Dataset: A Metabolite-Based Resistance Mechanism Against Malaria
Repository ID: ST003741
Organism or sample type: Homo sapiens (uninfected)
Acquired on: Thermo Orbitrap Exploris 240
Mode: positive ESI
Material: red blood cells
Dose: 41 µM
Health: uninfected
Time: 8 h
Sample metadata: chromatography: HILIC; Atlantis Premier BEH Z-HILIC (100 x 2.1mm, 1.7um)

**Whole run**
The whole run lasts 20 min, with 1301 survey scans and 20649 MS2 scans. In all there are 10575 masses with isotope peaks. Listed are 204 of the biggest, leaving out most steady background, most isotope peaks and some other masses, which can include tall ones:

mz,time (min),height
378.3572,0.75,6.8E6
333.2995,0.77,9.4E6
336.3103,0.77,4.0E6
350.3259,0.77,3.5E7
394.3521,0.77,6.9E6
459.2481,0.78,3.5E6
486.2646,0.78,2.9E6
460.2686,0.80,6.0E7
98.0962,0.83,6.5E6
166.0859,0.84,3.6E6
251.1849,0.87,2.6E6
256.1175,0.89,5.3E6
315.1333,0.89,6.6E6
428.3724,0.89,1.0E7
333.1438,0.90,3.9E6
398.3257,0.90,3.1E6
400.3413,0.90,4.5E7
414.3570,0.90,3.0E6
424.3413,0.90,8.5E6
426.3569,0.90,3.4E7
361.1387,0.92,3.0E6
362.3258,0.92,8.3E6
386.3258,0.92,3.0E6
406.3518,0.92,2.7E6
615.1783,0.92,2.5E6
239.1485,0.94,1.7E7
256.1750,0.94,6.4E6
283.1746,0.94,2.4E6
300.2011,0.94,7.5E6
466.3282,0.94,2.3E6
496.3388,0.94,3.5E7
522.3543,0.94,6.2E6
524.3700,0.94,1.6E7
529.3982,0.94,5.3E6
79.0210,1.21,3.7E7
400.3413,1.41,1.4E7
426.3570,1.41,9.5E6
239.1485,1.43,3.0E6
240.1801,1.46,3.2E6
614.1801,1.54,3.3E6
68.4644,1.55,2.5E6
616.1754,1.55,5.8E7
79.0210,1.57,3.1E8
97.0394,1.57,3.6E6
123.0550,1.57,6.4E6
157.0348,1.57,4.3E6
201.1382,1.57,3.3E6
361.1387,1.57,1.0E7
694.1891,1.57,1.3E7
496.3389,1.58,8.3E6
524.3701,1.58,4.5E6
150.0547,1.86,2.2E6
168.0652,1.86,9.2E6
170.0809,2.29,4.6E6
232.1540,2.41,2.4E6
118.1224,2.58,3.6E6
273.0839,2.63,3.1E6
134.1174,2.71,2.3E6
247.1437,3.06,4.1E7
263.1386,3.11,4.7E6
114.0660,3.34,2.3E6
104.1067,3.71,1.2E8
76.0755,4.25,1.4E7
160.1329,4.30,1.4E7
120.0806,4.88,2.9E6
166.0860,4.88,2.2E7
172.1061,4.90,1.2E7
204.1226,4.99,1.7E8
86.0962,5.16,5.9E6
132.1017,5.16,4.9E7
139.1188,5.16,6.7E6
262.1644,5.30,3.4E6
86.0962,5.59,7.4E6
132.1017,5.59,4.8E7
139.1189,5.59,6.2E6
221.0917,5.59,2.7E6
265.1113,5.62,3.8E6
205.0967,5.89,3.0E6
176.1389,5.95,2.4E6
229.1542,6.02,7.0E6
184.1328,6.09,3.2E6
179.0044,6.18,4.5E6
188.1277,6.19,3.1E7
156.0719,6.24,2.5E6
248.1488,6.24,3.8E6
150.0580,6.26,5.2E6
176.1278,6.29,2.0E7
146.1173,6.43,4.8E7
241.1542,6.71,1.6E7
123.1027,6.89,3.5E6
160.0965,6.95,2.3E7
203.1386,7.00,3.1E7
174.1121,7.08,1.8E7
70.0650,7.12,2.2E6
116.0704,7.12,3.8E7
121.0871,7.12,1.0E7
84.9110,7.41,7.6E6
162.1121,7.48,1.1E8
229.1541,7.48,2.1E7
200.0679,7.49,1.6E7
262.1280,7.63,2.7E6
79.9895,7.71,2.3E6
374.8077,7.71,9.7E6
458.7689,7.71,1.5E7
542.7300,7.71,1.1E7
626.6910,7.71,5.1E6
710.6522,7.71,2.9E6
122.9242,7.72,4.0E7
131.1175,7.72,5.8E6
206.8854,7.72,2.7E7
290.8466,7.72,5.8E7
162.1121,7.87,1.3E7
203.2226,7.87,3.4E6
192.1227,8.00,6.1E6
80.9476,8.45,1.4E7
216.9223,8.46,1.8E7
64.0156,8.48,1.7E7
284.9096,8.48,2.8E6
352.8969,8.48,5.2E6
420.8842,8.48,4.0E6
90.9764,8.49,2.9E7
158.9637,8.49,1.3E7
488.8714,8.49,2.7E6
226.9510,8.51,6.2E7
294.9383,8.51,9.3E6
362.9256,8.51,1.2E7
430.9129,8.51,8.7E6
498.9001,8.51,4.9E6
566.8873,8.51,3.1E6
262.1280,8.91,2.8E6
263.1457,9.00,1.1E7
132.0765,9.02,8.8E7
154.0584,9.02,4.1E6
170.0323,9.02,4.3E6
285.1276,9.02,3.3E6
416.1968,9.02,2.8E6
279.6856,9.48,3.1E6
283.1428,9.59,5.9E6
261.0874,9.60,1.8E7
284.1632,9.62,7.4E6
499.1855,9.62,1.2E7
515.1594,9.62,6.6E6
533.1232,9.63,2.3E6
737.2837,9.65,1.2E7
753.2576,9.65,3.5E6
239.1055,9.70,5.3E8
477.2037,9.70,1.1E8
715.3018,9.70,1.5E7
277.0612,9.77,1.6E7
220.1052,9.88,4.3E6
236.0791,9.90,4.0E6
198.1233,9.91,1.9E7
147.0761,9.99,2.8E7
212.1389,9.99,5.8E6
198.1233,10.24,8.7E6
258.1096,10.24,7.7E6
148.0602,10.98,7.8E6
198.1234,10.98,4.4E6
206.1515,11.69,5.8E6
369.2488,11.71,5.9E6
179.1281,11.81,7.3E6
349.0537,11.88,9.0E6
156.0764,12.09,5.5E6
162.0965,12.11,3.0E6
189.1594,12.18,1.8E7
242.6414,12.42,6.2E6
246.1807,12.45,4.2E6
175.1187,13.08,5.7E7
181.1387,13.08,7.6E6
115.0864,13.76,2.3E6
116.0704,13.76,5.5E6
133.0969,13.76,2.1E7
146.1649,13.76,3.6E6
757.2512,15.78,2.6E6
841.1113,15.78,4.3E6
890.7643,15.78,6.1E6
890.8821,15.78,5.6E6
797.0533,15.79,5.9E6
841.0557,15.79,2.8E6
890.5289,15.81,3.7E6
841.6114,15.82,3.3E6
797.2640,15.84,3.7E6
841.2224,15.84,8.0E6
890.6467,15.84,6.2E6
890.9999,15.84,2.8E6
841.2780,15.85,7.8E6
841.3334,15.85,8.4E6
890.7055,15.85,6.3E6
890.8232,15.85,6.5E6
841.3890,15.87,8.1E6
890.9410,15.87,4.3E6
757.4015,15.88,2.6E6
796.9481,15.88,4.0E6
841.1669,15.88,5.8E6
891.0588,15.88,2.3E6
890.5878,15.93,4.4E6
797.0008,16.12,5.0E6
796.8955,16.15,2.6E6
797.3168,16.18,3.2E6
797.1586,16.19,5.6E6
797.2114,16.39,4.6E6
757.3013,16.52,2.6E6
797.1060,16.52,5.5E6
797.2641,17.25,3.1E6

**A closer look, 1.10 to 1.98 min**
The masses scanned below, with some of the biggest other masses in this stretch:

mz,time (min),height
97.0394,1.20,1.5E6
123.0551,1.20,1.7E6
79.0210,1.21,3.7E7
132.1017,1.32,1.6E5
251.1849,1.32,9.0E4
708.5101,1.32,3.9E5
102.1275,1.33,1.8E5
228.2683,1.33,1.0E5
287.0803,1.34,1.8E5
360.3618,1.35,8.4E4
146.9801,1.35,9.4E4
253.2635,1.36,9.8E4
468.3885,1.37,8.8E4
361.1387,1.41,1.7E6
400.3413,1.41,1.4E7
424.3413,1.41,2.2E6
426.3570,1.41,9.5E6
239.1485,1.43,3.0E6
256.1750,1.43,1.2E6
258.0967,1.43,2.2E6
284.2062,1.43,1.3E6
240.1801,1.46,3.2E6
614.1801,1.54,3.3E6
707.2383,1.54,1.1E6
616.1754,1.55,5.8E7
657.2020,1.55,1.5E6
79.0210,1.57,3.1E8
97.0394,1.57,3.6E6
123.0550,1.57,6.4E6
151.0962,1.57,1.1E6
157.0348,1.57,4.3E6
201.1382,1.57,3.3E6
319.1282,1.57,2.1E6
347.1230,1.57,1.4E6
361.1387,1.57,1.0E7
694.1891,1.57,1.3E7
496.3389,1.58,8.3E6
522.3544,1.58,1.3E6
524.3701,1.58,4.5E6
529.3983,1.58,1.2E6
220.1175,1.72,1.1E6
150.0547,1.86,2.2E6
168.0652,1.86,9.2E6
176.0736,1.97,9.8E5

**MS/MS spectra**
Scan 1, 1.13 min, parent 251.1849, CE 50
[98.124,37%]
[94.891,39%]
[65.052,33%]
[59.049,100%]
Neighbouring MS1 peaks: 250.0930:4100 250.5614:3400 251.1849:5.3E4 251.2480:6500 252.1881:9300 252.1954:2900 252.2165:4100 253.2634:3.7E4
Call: Ion formula probably C12H27O5+. A better scan would help confirm this. Some main peaks are unassigned, so the spectrum may be mixed.

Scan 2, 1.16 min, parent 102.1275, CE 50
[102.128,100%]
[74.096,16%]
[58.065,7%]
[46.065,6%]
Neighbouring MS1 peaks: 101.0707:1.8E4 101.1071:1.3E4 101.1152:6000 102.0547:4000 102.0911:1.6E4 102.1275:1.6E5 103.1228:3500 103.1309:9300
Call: Tentatively Triethylamine, CCN(CC)CC or a related isomer (C6H15N, [M+H]+). Estimated probability 0.51.
Possible structures for C6H15N [M+H]+ (probability):
- Triethylamine, CCN(CC)CC (0.48)
- something else (0.52)
Assigned peaks:
- m/z 46.065 C2H8N+ (loss of C4H8)
- m/z 58.065 C3H8N+ (loss of C3H8)
- m/z 74.096 C4H12N+ (loss of C2H4)
- m/z 102.128 precursor

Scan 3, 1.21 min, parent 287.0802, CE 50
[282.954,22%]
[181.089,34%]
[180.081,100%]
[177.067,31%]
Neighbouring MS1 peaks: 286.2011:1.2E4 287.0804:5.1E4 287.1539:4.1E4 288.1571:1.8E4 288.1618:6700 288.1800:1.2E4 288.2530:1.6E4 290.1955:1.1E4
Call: Ion formula probably C9H21O6P2+. A better scan would help confirm this.

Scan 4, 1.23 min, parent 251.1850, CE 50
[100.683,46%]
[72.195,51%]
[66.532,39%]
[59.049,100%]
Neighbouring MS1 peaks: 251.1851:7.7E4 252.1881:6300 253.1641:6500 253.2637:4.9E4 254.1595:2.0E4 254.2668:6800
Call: Ion formula C12H27O5+; adduct and structure open. A better scan would help confirm this. Some main peaks are unassigned, so the spectrum may be mixed.

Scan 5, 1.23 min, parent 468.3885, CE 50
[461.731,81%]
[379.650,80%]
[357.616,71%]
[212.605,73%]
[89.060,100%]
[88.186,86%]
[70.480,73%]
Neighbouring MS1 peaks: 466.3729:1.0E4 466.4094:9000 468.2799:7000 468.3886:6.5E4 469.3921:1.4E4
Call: Ion formula probably C24H54NO7+. A better scan would help confirm this. Some main peaks are unassigned, so the spectrum may be mixed.

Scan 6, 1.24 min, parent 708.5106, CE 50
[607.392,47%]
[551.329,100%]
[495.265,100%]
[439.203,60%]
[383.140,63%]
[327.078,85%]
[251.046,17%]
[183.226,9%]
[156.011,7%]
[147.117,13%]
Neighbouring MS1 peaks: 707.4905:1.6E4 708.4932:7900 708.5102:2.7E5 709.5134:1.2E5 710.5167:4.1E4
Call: Candidate ion formulas, none certain: C44H71NO4P+, score 0.29. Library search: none.

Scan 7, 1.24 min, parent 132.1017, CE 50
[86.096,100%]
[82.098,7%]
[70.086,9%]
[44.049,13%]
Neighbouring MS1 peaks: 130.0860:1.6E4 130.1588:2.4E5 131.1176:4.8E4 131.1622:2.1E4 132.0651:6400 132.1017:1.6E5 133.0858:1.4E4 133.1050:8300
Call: Likely formula C6H13NO2 ([M+H]+, ion C6H14NO2+). Estimated probability 0.87.
Possible structures for C6H13NO2 [M+H]+ (probability):
- Leucine, CC(C)CC(N)C(=O)O (0.34)
- something else (0.66)
Assigned peaks:
- m/z 44.049 C2H6N+ (loss of C4H8O2)
- m/z 86.096 C5H12N+ (loss of CH2O2)

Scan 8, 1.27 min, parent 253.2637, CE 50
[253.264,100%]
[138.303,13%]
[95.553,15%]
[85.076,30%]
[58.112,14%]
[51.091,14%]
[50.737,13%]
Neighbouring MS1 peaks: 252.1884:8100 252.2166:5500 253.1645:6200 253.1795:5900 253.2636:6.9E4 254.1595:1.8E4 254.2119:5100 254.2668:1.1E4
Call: Ion formula probably C16H33N2+. A better scan would help confirm this.

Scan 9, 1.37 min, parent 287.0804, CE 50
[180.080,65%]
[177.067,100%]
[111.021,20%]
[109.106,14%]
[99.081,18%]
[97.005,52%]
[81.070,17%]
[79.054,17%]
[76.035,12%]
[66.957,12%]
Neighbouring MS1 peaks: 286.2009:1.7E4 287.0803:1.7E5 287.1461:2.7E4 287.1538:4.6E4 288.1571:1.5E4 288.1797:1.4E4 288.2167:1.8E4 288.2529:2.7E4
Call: Ion formula probably C9H21O6P2+. Estimated probability 0.70.
Possible structures for C9H20O6P2 [M+H]+ (probability):
- CCC1(COP(C)(=O)OC)COP(C)(=O)OC1 (0.37)
- something else (0.63)
Assigned peaks:
- m/z 79.054 C6H7+
- m/z 81.070 C6H9+
- m/z 97.005 CH6O3P+ (loss of C8H15O3P)
- m/z 99.081 C6H11O+ (loss of C3H10O5P2)
- m/z 111.021 C2H8O3P+ (loss of C7H13O3P)
- m/z 177.067 C7H14O3P+ (loss of C2H7O3P)

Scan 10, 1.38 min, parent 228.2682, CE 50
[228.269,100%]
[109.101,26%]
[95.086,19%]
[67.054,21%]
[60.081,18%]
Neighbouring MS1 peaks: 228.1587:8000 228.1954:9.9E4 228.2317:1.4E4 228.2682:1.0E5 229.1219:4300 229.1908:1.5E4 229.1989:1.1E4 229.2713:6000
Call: Ion formula C15H34N+; adduct and structure open. The spectrum may be mixed.

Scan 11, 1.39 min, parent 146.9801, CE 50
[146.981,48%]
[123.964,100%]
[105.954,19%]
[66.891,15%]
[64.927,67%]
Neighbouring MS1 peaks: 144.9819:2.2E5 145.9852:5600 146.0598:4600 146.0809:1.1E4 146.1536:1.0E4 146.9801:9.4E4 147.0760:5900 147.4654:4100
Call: Likely inorganic or metal-containing ion. Estimated probability 0.80.

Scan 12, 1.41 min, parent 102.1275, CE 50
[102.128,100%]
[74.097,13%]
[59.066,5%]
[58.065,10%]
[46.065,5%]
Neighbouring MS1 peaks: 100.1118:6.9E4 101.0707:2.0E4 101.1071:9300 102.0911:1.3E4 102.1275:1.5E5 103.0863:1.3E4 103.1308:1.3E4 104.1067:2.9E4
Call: Tentatively Triethylamine, CCN(CC)CC or a related isomer (C6H15N, [M+H]+). Estimated probability 0.51. Likely class: Organonitrogen compounds.
Possible structures for C6H15N [M+H]+ (probability):
- Triethylamine, CCN(CC)CC (0.47)
- something else (0.53)
Assigned peaks:
- m/z 46.065 C2H8N+ (loss of C4H8)
- m/z 58.065 C3H8N+ (loss of C3H8)
- m/z 74.097 C4H12N+ (loss of C2H4)
- m/z 102.128 precursor

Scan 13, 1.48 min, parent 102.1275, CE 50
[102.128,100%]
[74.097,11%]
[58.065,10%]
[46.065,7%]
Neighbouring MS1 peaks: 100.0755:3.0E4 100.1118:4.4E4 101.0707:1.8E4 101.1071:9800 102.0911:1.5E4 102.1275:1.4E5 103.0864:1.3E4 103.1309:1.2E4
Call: Tentatively Triethylamine, CCN(CC)CC or a related isomer (C6H15N, [M+H]+). Estimated probability 0.51.
Possible structures for C6H15N [M+H]+ (probability):
- Triethylamine, CCN(CC)CC (0.48)
- something else (0.52)
Assigned peaks:
- m/z 46.065 C2H8N+ (loss of C4H8)
- m/z 58.065 C3H8N+ (loss of C3H8)
- m/z 74.097 C4H12N+ (loss of C2H4)
- m/z 102.128 precursor

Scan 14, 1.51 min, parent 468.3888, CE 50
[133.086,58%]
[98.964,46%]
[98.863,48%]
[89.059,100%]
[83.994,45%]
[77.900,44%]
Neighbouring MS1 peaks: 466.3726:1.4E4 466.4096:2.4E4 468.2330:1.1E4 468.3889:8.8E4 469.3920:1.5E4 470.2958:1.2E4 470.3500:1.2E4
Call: Ion formula C24H54NO7+; adduct and structure open. A better scan would help confirm this. Some main peaks are unassigned, so the spectrum may be mixed.

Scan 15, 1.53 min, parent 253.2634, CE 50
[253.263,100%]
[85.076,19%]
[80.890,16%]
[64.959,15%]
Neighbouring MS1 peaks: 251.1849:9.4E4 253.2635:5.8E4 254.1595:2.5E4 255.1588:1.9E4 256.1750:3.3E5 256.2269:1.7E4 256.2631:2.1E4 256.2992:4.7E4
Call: Ion formula probably C16H33N2+.

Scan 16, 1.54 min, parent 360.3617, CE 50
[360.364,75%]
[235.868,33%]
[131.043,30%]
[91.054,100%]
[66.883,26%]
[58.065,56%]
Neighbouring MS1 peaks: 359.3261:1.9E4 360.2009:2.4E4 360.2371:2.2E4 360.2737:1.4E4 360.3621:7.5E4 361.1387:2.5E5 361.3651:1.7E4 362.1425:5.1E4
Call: Likely Cetalkonium, CCCCCCCCCCCCCCCC[N+](C)(C)Cc1ccccc1 or a close isomer (C25H46N, [M]+). Estimated probability 0.90. Likely class: Benzene and substituted derivatives.
Possible structures for C25H46N [M]+ (probability):
- Cetalkonium, CCCCCCCCCCCCCCCC[N+](C)(C)Cc1ccccc1 (0.49)
- something else (0.51)
Assigned peaks:
- m/z 58.065 C3H8N+
- m/z 91.054 C7H7+
- m/z 360.364 precursor

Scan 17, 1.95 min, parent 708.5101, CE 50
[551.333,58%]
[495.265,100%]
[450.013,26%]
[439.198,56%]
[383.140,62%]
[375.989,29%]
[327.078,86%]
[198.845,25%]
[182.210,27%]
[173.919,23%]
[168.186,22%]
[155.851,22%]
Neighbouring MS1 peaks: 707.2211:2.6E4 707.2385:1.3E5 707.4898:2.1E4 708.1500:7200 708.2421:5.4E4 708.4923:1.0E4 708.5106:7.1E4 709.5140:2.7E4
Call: Candidate ion formulas, none certain: C44H71NO4P+, score 0.14. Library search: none. The spectrum may be mixed.

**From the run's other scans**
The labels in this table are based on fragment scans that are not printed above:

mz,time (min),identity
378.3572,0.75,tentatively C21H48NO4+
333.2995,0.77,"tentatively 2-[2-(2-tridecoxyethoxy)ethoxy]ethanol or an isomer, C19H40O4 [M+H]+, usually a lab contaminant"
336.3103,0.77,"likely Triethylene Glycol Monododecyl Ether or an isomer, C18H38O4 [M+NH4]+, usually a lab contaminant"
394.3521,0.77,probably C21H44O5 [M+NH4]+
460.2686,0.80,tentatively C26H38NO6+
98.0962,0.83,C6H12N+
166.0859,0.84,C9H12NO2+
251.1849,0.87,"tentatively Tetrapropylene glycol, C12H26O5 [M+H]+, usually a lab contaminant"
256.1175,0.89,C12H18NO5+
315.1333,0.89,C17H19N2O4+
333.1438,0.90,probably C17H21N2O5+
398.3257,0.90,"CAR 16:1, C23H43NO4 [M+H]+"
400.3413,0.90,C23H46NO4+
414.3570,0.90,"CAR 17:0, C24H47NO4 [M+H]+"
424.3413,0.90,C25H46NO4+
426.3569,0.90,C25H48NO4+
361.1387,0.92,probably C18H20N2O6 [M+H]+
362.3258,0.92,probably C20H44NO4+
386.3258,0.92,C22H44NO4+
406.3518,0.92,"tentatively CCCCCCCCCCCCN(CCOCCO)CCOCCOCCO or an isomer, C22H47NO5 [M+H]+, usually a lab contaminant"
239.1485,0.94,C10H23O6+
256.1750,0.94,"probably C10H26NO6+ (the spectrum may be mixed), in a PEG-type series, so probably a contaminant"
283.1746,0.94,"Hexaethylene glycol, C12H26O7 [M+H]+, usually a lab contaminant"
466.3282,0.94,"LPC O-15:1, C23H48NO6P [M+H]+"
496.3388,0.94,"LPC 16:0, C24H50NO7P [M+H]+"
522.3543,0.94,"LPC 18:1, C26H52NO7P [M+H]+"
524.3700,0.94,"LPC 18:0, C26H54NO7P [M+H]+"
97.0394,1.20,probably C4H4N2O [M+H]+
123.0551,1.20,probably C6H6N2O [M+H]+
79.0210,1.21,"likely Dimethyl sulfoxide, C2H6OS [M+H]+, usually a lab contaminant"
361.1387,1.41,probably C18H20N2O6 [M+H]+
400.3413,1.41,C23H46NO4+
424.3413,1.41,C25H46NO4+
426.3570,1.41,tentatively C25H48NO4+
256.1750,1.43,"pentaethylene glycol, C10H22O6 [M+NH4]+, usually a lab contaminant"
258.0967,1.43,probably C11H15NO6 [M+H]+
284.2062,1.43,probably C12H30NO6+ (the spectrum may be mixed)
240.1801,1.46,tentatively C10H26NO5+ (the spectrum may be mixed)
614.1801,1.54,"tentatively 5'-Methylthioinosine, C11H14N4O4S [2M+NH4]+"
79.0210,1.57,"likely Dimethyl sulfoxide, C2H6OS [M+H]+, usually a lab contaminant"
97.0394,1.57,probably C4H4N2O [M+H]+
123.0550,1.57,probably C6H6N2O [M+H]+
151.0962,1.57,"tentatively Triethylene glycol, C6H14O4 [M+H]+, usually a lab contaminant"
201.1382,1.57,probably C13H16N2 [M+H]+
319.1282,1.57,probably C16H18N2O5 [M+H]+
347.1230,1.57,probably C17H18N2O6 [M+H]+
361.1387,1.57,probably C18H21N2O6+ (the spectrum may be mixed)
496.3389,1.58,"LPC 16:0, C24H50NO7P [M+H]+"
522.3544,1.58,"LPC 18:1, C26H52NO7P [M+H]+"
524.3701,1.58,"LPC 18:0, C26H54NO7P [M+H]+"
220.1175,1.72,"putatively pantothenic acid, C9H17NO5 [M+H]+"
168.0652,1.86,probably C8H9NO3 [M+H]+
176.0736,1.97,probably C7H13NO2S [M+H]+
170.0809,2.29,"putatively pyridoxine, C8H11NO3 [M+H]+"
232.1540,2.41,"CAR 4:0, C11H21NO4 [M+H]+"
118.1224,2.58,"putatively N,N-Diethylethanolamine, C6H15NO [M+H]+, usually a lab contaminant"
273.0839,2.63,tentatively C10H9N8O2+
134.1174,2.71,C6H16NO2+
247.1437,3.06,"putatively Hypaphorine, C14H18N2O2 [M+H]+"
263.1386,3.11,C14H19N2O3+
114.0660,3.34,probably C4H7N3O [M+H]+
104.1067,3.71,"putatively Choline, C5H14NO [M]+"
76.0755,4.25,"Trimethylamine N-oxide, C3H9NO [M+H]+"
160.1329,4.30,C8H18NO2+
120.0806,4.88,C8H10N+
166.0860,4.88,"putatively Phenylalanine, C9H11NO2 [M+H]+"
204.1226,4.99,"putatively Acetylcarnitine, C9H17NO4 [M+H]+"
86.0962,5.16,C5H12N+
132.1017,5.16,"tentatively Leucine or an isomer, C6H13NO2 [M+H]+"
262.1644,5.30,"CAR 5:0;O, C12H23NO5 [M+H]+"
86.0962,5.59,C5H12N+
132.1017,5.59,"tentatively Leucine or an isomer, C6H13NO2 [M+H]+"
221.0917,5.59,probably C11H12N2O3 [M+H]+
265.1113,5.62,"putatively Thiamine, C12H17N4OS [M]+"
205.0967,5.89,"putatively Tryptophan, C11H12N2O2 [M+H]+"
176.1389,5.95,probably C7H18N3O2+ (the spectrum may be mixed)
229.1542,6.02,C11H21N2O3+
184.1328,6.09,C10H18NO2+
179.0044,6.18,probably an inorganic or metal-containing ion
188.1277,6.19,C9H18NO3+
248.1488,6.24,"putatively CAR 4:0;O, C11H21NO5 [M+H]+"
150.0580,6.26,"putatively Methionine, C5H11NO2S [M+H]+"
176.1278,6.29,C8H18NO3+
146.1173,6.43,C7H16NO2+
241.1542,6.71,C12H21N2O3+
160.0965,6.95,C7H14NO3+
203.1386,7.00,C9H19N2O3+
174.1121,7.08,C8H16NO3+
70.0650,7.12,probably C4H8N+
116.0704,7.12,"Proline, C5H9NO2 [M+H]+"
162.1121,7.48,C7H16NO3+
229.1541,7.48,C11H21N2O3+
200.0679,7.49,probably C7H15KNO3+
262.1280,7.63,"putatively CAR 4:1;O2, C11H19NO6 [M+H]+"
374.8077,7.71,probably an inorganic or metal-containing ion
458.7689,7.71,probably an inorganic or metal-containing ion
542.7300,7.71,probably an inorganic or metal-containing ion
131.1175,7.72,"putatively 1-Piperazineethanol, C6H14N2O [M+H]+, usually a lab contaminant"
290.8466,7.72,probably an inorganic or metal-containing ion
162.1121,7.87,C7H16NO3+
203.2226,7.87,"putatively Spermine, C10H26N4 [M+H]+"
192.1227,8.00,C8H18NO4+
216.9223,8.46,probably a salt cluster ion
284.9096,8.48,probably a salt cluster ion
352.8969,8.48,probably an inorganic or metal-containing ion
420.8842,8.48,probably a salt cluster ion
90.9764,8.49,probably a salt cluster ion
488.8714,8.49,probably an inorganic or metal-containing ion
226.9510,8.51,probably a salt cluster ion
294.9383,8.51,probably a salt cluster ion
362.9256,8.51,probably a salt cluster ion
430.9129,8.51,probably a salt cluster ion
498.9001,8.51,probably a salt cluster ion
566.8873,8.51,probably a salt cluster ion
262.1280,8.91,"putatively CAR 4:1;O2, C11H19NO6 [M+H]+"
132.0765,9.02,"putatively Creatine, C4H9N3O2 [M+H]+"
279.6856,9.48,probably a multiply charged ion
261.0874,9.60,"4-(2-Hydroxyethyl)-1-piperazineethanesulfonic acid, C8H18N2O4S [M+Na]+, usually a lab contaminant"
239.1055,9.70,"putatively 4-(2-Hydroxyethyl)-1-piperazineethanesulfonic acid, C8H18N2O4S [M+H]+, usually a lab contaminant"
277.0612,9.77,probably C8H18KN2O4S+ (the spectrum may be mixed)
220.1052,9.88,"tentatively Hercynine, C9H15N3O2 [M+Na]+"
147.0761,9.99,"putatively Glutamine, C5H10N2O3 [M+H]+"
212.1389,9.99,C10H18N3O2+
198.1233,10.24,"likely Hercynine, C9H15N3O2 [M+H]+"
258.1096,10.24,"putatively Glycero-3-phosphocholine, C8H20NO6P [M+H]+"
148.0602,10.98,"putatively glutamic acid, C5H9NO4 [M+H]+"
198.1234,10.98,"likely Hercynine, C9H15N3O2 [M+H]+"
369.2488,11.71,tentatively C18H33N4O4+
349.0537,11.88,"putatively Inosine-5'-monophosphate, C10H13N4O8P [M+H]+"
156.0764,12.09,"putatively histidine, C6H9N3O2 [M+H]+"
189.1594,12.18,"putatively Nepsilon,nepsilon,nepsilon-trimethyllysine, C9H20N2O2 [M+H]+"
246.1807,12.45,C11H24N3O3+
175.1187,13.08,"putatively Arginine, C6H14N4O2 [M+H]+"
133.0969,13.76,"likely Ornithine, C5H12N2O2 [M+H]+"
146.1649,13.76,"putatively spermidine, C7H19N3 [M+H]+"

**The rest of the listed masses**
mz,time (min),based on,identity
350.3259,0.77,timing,"probably [M+NH4]+ of the molecule that gives 333.2995 (tentatively 2-[2-(2-tridecoxyethoxy)ethoxy]ethanol or an isomer), usually a lab contaminant"
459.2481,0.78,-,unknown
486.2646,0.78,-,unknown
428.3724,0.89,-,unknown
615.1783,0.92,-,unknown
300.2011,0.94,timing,"probably [M+NH4]+ of the molecule that gives 283.1746 (Hexaethylene glycol), usually a lab contaminant"
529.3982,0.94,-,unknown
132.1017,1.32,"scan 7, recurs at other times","probably C6H13NO2 [M+H]+ (perhaps background, or a peak's tail)"
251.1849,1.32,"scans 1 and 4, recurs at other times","tentatively C12H27O5+ (the spectrum may be mixed) (perhaps background, or a peak's tail)"
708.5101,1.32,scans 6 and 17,unknown
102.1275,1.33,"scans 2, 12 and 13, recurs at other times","tentatively Triethylamine or an isomer, C6H15N [M+H]+, usually a lab contaminant (perhaps background, or a peak's tail)"
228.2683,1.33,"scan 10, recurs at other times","probably C15H34N+ (the spectrum may be mixed) (perhaps background, or a peak's tail)"
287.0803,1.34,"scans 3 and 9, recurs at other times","tentatively C9H21O6P2+ (perhaps background, or a peak's tail)"
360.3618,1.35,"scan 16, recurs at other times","likely Cetalkonium or an isomer, C25H46N [M]+, usually a lab contaminant (perhaps background, or a peak's tail)"
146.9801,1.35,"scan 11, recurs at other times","probably an inorganic or metal-containing ion (perhaps background, or a peak's tail)"
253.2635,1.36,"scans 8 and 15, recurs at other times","tentatively C16H33N2+ (perhaps background, or a peak's tail)"
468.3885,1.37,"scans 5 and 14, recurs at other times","tentatively C24H54NO7+ (the spectrum may be mixed) (perhaps background, or a peak's tail)"
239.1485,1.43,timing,"probably [M+H]+ of the molecule that gives 256.1750 (pentaethylene glycol), usually a lab contaminant"
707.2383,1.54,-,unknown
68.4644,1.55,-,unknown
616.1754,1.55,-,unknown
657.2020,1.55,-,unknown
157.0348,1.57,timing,"probably [2M+H]+ of the molecule that gives 79.0210 (likely Dimethyl sulfoxide), usually a lab contaminant"
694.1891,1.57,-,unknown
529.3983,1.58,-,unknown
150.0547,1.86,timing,probably [M+H-H2O]+ of the molecule that gives 168.0652 (C8H9NO3)
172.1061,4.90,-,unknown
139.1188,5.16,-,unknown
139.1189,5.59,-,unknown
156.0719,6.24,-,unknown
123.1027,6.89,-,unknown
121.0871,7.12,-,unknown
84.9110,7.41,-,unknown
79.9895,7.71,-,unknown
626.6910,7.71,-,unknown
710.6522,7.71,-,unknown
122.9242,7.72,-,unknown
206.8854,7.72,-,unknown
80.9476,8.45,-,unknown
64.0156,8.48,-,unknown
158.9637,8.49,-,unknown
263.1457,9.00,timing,probably [2M+H]+ of the molecule that gives 132.0765 (putatively Creatine)
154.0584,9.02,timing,probably [M+Na]+ of the molecule that gives 132.0765 (putatively Creatine)
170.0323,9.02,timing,probably [M+K]+ of the molecule that gives 132.0765 (putatively Creatine)
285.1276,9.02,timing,probably [2M+Na]+ of the molecule that gives 132.0765 (putatively Creatine)
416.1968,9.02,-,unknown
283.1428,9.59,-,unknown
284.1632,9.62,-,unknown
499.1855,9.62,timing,"probably [2M+Na]+ of the molecule that gives 261.0874 (C8H18N2O4S), usually a lab contaminant"
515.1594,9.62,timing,"probably [2M+K]+ of the molecule that gives 261.0874 (C8H18N2O4S), usually a lab contaminant"
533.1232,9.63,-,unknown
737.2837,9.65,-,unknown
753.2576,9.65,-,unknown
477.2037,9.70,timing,"probably [2M+H]+ of the molecule that gives 239.1055 (C8H18N2O4S), usually a lab contaminant"
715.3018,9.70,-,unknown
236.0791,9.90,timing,probably [M+K]+ of the molecule that gives 220.1052 (tentatively Hercynine)
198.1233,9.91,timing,probably [M+H]+ of the molecule that gives 220.1052 (tentatively Hercynine)
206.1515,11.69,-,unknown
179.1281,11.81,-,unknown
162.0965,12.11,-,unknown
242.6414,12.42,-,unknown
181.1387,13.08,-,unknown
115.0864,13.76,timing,probably [M+H-H2O]+ of the molecule that gives 133.0969 (likely Ornithine)
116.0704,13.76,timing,probably [M+H-NH3]+ of the molecule that gives 133.0969 (likely Ornithine)
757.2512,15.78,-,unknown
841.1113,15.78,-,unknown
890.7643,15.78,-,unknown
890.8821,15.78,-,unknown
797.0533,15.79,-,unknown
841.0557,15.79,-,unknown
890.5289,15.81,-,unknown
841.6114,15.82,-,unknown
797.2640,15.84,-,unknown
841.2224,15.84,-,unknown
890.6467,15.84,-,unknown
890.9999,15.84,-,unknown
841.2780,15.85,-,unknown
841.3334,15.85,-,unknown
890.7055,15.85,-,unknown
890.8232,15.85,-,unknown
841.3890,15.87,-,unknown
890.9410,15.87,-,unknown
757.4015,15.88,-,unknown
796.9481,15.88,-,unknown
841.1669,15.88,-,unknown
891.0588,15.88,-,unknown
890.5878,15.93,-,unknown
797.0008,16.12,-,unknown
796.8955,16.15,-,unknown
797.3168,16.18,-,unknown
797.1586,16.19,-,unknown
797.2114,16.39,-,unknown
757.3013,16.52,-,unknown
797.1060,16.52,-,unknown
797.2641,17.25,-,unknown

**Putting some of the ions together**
- At 0.77 min, 2 masses probably come from one molecule, tentatively 2-[2-(2-tridecoxyethoxy)ethoxy]ethanol or an isomer (C19H40O4), usually a lab contaminant: 333.2995 [M+H]+ and 350.3259 [M+NH4]+.
- At 0.94 min, 2 masses probably come from one molecule, Hexaethylene glycol (C12H26O7), usually a lab contaminant: 283.1746 [M+H]+ and 300.2011 [M+NH4]+.
- At 1.43 min, 2 masses probably come from one molecule, pentaethylene glycol (C10H22O6), usually a lab contaminant: 256.1750 [M+NH4]+ and 239.1485 [M+H]+.
- At 1.57 min, 2 masses probably come from one molecule, likely Dimethyl sulfoxide (C2H6OS), usually a lab contaminant: 79.0210 [M+H]+ and 157.0348 [2M+H]+.
- At 1.86 min, 2 masses probably come from one molecule, C8H9NO3: 168.0652 [M+H]+ and 150.0547 [M+H-H2O]+.
- At 9.02 min, 5 masses probably come from one molecule, putatively Creatine (C4H9N3O2): 132.0765 [M+H]+, 154.0584 [M+Na]+, 170.0323 [M+K]+, 263.1457 [2M+H]+ and 285.1276 [2M+Na]+.
- At 9.60 min, 3 masses probably come from one molecule, 4-(2-Hydroxyethyl)-1-piperazineethanesulfonic acid (C8H18N2O4S), usually a lab contaminant: 261.0874 [M+Na]+, 499.1855 [2M+Na]+ and 515.1594 [2M+K]+.
- At 9.70 min, 2 masses probably come from one molecule, putatively 4-(2-Hydroxyethyl)-1-piperazineethanesulfonic acid (C8H18N2O4S), usually a lab contaminant: 239.1055 [M+H]+ and 477.2037 [2M+H]+.
- At 9.88 min, 3 masses probably come from one molecule, tentatively Hercynine (C9H15N3O2): 220.1052 [M+Na]+, 198.1233 [M+H]+ and 236.0791 [M+K]+.
- At 13.76 min, 3 masses probably come from one molecule, likely Ornithine (C5H12N2O2): 133.0969 [M+H]+, 115.0864 [M+H-H2O]+ and 116.0704 [M+H-NH3]+.